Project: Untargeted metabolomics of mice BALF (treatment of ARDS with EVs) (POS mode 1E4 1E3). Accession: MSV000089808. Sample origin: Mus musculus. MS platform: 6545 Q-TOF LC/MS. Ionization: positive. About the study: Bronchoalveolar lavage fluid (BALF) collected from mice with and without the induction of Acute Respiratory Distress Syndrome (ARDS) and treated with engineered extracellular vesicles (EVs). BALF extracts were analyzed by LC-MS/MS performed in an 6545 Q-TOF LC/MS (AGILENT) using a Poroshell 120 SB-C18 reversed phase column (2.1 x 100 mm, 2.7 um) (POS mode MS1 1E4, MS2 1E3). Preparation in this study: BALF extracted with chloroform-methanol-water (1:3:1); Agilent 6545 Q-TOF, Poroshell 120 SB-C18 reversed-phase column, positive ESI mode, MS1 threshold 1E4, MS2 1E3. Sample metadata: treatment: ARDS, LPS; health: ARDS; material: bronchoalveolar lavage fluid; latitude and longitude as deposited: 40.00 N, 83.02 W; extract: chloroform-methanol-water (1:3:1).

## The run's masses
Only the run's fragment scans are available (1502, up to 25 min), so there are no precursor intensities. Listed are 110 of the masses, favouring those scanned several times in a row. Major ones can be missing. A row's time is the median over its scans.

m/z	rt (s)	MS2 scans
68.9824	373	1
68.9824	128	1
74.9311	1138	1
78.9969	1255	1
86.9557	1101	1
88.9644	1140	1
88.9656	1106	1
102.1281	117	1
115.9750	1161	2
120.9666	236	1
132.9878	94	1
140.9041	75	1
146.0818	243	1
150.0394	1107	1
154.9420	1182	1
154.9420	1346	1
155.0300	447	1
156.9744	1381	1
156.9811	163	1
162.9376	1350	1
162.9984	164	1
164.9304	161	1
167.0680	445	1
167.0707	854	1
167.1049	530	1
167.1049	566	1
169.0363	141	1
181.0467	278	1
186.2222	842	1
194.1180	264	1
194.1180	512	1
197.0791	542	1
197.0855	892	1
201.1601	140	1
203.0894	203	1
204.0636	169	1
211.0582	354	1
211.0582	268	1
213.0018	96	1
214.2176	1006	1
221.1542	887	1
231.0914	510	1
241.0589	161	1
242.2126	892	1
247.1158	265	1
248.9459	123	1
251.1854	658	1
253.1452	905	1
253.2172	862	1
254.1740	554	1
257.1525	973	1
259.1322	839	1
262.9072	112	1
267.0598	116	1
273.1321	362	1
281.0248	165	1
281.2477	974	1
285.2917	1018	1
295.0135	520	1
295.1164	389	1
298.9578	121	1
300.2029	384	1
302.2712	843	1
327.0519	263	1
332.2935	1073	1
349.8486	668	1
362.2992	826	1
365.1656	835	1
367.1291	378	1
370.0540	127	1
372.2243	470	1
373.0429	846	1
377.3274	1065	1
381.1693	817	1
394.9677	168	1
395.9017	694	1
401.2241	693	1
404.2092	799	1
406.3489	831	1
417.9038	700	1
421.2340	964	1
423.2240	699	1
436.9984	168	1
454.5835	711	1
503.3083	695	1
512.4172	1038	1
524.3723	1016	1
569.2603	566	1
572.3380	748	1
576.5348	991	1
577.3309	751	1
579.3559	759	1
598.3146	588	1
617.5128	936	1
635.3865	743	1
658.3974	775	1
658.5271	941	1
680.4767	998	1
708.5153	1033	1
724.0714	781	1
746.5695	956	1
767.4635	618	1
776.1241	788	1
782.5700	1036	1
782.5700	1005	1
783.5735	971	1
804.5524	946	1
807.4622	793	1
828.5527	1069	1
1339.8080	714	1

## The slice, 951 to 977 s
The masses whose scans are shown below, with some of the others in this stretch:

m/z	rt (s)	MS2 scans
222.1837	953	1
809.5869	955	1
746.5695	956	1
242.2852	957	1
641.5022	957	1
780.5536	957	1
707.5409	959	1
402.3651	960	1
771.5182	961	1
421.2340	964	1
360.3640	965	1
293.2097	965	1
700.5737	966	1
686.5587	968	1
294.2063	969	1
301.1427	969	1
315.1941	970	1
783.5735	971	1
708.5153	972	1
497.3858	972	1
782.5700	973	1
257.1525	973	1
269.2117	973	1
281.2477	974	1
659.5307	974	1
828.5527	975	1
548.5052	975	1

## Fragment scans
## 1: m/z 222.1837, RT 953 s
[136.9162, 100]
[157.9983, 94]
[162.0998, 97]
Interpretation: Composition C12H25NNaO+; not identified further. Another ion of the same compound would help confirm this. Much of the strong signal is not assigned to this ion.

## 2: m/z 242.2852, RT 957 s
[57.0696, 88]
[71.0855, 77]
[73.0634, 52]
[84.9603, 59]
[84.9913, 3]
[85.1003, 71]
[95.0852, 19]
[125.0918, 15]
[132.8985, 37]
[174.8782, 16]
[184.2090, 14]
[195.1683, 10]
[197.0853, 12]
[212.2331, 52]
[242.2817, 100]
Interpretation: Ranked ion formulas (unconfirmed): C16H36N+ 0.46. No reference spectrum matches.

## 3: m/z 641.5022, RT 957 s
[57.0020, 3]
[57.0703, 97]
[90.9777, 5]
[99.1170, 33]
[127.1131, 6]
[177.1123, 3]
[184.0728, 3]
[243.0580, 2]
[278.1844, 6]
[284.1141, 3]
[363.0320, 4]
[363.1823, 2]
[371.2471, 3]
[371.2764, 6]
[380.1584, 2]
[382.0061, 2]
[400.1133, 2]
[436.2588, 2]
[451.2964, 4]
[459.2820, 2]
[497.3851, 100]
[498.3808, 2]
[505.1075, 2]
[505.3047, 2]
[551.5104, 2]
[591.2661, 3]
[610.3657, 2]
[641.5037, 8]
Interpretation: Tentatively CCCCC(CC)C(=O)OCC(COC(=O)C(CC)CCCC)(COC(=O)C(CC)CCCC)COC(=O)C(CC)CCCC or a related isomer (C37H68O8, [M+H]+).
Candidates for C37H68O8 [M+H]+, with the chance of each:
CCCCC(CC)C(=O)OCC(COC(=O)C(CC)CCCC)(COC(=O)C(CC)CCCC)COC(=O)C(CC)CCCC 0.31
CCCC(CCC)C(=O)OCC(COC(=O)C(CCC)CCC)(COC(=O)C(CCC)CCC)COC(=O)C(CCC)CCC 0.09
[3-octanoyloxy-2,2-bis(octanoyloxymethyl)propyl] octanoate, CCCCCCCC(=O)OCC(COC(=O)CCCCCCC)(COC(=O)CCCCCCC)COC(=O)CCCCCCC 0.08
CCCCC(C)(C)C(=O)OCC(COC(=O)C(C)(C)CCCC)(COC(=O)C(C)(C)CCCC)COC(=O)C(C)(C)CCCC 0.04
CC(C)C(C(=O)OCC(COC(=O)C(C(C)C)C(C)C)(COC(=O)C(C(C)C)C(C)C)COC(=O)C(C(C)C)C(C)C)C(C)C 0.04
something else 0.44
Peak formulas, by exact mass:
57.0703 C4H9+
99.1170 C7H15+
127.1131 C8H15O+
371.2764 C21H39O5+
497.3851 C29H53O6+
641.5037 C37H69O8+ (precursor)

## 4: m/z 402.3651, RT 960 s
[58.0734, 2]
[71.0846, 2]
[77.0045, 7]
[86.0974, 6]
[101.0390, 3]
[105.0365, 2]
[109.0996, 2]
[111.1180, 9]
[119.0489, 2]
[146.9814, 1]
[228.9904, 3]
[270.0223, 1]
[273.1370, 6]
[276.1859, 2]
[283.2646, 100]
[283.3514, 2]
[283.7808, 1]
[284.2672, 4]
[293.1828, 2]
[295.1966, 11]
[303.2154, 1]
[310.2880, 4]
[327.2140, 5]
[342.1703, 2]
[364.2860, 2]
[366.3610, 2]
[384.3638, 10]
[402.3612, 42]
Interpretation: No formula scored well. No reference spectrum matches.

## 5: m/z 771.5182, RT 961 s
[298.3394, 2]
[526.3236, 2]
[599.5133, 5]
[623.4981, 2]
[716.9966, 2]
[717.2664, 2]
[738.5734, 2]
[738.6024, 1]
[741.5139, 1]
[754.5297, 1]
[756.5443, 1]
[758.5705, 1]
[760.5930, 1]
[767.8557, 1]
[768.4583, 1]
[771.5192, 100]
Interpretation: Best ion formula, uncertain: C42H76O10P+.

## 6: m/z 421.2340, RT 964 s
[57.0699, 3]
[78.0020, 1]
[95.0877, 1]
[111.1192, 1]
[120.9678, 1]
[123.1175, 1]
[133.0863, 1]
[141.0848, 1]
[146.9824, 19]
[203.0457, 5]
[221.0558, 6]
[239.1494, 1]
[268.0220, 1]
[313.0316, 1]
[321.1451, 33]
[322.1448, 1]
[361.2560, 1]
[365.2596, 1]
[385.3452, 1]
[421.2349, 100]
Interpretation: Likely formula C18H39O7P ([M+Na]+, ion C18H39NaO7P+). Class: Organic phosphoric acids and derivatives.
Candidates for C18H39O7P [M+Na]+, with the chance of each:
Tri(butoxyethyl)phosphate, CCCCOCCOP(=O)(OCCOCCCC)OCCOCCCC 0.17
something else 0.83
Peak formulas, by exact mass:
57.0699 C4H9+
146.9824 C2H5NaO4P+
321.1451 C12H27NaO6P+
421.2349 C18H39NaO7P+ (precursor)

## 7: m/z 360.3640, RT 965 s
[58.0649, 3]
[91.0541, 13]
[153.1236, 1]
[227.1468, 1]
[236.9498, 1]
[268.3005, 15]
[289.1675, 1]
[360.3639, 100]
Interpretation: Cetalkonium, CCCCCCCCCCCCCCCC[N+](C)(C)Cc1ccccc1 or a close isomer (C25H46N, [M]+). Class: Benzene and substituted derivatives.
Peak formulas, by exact mass:
58.0649 C3H8N+
91.0541 C7H7+
268.3005 C18H38N+ loss of C7H8
360.3639 C25H46N+ (precursor)

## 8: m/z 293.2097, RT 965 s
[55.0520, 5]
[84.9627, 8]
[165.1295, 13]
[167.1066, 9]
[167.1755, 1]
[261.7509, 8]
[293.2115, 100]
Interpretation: Composition C16H30NaO3+; not identified further. Another ion of the same compound would help confirm this.

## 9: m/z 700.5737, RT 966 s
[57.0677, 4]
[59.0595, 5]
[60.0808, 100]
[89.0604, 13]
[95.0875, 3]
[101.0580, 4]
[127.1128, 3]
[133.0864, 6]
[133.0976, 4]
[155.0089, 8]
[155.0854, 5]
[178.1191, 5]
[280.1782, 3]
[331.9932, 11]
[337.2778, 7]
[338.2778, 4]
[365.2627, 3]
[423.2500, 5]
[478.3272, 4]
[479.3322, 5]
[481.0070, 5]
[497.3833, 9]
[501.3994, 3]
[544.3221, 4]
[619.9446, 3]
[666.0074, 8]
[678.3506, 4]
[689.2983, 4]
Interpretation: Best ion formula, uncertain: C40H78NO8+.
Peak formulas, by exact mass:
155.0854 C12H11+
497.3833 C29H53O6+

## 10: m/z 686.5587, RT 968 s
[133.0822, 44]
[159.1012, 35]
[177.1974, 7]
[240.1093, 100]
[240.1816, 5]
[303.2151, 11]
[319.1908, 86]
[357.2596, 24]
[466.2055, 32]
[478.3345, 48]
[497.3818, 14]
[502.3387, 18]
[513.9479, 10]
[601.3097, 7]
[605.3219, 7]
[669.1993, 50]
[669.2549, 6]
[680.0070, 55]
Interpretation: Composition C39H76NO8+; not identified further. This scan alone may not settle the call.
Peak formulas, by exact mass:
159.1012 C8H15O3+
240.1093 C8H18NO7+
303.2151 C16H31O5+
319.1908 C19H27O4+
357.2596 C27H33+
478.3345 C24H48NO8+
497.3818 C29H53O6+
502.3387 C26H48NO8+

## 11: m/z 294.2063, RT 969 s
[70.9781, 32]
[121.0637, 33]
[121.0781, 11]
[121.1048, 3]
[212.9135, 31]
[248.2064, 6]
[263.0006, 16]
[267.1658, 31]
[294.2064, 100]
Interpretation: Best ion formula, uncertain: C17H28NO3+. This scan alone may not settle the call.

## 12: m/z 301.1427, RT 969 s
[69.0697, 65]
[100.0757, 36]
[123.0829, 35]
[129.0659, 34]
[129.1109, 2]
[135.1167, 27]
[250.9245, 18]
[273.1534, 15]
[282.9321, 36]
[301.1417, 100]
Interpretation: Best ion formula, uncertain: C16H22NaO4+. This scan alone may not settle the call.

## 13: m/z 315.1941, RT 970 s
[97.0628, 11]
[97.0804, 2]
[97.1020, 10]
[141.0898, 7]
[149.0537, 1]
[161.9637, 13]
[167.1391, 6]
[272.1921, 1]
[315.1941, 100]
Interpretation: Best ion formula, uncertain: C20H27O3+. This scan alone may not settle the call.

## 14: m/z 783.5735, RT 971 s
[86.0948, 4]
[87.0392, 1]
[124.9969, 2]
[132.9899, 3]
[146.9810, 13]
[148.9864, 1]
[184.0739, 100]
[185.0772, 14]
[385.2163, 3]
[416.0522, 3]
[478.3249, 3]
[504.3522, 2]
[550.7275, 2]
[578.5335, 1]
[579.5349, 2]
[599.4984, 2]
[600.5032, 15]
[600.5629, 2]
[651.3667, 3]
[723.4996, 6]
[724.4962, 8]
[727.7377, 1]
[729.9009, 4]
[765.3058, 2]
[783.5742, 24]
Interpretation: Best ion formula, uncertain: C42H82NNaO8P+. Class: Glycerophospholipids. What was isolated is the M+1 isotope of that ion.

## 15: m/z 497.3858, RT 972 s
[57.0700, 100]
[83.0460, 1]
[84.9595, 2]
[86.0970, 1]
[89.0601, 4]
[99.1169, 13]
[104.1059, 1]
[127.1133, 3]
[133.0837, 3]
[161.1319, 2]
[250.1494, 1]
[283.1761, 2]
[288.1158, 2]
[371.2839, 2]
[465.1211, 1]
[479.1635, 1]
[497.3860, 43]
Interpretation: Tentatively CCCCC(CC)C(=O)OCC(CO)(COC(=O)C(CC)CCCC)COC(=O)C(CC)CCCC or a related isomer (C29H54O7, [M+H-H2O]+).
Candidates for C29H54O7 [M+H-H2O]+, with the chance of each:
CCCCC(CC)C(=O)OCC(CO)(COC(=O)C(CC)CCCC)COC(=O)C(CC)CCCC 0.30
CCCC(CCC)C(=O)OCC(CO)(COC(=O)C(CCC)CCC)COC(=O)C(CCC)CCC (in silico) 0.05
something else 0.65
Peak formulas, by exact mass:
57.0700 C4H9+
99.1169 C7H15+
497.3860 C29H53O6+ (precursor)

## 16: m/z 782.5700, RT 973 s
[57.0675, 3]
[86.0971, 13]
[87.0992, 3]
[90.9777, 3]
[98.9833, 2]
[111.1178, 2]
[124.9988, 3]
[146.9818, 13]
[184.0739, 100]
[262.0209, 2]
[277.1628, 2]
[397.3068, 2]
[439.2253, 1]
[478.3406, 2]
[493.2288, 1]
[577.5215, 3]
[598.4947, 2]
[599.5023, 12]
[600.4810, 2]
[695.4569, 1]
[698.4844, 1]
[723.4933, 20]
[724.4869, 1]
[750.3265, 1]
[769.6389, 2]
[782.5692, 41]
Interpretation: Composition C42H82NNaO8P+; not identified further.
Peak formulas, by exact mass:
86.0971 C5H12N+
146.9818 C2H5NaO4P+
723.4933 C39H73NaO8P+ loss of C3H9N
782.5692 C42H82NNaO8P+ (precursor)

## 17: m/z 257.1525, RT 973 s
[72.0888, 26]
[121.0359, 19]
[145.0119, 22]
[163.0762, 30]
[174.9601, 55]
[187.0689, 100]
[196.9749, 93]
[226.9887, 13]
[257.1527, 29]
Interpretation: Best ion formula, uncertain: C15H22NaO2+. This scan alone may not settle the call. Much of the strong signal is not assigned to this ion.

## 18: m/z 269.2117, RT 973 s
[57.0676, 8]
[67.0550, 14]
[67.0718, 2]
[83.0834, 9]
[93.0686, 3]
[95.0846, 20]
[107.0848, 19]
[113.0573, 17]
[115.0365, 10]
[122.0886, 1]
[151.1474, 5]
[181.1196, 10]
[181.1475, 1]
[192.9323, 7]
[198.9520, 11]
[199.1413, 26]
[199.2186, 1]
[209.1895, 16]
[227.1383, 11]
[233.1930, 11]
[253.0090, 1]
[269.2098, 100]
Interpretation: Likely formula C16H28O3 ([M+H]+, ion C16H29O3+).

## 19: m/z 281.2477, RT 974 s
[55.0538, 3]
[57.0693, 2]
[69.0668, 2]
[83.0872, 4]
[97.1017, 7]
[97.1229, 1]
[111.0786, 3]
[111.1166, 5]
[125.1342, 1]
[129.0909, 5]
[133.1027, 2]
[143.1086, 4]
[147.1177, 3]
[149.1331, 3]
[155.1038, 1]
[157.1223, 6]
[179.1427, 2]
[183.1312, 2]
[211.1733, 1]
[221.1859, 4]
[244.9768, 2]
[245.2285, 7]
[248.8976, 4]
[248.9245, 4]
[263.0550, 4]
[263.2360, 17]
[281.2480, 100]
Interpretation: Likely formula C18H32O2 ([M+H]+, ion C18H33O2+).
Peak formulas, by exact mass:
55.0538 C4H7+
57.0693 C4H9+
97.1017 C7H13+
111.1166 C8H15+
129.0909 C7H13O2+
147.1177 C11H15+
149.1331 C11H17+
157.1223 C9H17O2+
179.1427 C12H19O+
245.2285 C18H29+ loss of 2 H2O
263.2360 C18H31O+ loss of H2O
281.2480 C18H33O2+ (precursor)

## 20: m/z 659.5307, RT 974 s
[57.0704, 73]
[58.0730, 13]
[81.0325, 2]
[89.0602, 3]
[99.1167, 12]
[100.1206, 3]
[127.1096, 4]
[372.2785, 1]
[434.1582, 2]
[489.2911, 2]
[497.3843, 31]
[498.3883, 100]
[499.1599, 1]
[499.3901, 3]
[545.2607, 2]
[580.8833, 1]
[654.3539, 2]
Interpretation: Best ion formula, uncertain: C37H72NO8+. What was isolated is the M+1 isotope of that ion.

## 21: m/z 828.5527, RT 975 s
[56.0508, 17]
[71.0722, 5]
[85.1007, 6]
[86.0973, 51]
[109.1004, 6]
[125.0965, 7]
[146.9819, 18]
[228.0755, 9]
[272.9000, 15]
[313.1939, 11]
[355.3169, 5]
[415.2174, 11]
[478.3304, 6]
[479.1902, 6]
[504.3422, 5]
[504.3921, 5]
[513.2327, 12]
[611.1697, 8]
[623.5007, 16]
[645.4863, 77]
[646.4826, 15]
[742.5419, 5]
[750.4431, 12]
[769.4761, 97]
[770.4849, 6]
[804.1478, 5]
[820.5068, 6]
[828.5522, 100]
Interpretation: Likely formula C46H80NO8P ([M+Na]+, ion C46H80NNaO8P+).
Peak formulas, by exact mass:
56.0508 C3H6N+
85.1007 C6H13+
86.0973 C5H12N+
109.1004 C8H13+
125.0965 C8H13O+
146.9819 C2H5NaO4P+
228.0755 C8H16NNaO3P+
769.4761 C43H71NaO8P+ loss of C3H9N
828.5522 C46H80NNaO8P+ (precursor)

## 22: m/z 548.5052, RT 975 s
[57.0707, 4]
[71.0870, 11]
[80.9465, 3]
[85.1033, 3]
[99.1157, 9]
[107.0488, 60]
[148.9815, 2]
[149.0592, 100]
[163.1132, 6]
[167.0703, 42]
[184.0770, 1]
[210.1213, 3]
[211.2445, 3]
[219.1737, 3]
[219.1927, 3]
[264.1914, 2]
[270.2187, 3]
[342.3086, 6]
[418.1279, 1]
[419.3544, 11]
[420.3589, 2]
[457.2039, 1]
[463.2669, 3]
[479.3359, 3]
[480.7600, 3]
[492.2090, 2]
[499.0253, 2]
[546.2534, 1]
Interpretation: Tentatively Irganox 1076, CCCCCCCCCCCCCCCCCCOC(=O)CCc1cc(C(C)(C)C)c(O)c(C(C)(C)C)c1 or a related isomer (C35H62O3, [M+NH4]+). Class: Fatty Acyls.
Peak formulas, by exact mass:
99.1157 C7H15+
107.0488 C7H7O+
149.0592 C9H9O2+
163.1132 C11H15O+
167.0703 C9H11O3+
419.3544 C27H47O3+

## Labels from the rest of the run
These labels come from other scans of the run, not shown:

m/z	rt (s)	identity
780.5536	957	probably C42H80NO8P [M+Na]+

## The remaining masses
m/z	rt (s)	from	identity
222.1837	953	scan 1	probably C12H25NNaO+ (the spectrum may be mixed)
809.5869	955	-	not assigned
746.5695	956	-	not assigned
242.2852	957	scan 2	not assigned
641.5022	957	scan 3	tentatively CCCCC(CC)C(=O)OCC(COC(=O)C(CC)CCCC)(COC(=O)C(CC)CCCC)COC(=O)C(CC)CCCC or an isomer, C37H68O8 [M+H]+, usually a lab contaminant
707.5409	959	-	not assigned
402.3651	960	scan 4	not assigned
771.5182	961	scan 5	tentatively C42H76O10P+
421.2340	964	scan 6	probably C18H39O7P [M+Na]+
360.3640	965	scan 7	Cetalkonium or an isomer, C25H46N [M]+, usually a lab contaminant
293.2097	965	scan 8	probably C16H30NaO3+
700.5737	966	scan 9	tentatively C40H78NO8+
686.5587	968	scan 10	probably C39H76NO8+
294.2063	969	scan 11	tentatively C17H28NO3+
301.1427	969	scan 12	tentatively C16H22NaO4+
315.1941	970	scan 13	tentatively C20H27O3+
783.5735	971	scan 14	perhaps an isotope peak of C42H82NNaO8P+
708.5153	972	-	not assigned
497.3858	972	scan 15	tentatively CCCCC(CC)C(=O)OCC(CO)(COC(=O)C(CC)CCCC)COC(=O)C(CC)CCCC or an isomer, C29H54O7 [M+H-H2O]+, usually a lab contaminant
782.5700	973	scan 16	C42H82NNaO8P+
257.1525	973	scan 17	tentatively C15H22NaO2+ (the spectrum may be mixed)
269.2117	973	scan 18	probably C16H28O3 [M+H]+
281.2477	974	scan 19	probably C18H32O2 [M+H]+
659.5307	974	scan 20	perhaps an isotope peak of C37H72NO8+
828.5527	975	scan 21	probably C46H80NO8P [M+Na]+
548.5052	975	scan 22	tentatively Irganox 1076 or an isomer, C35H62O3 [M+NH4]+, usually a lab contaminant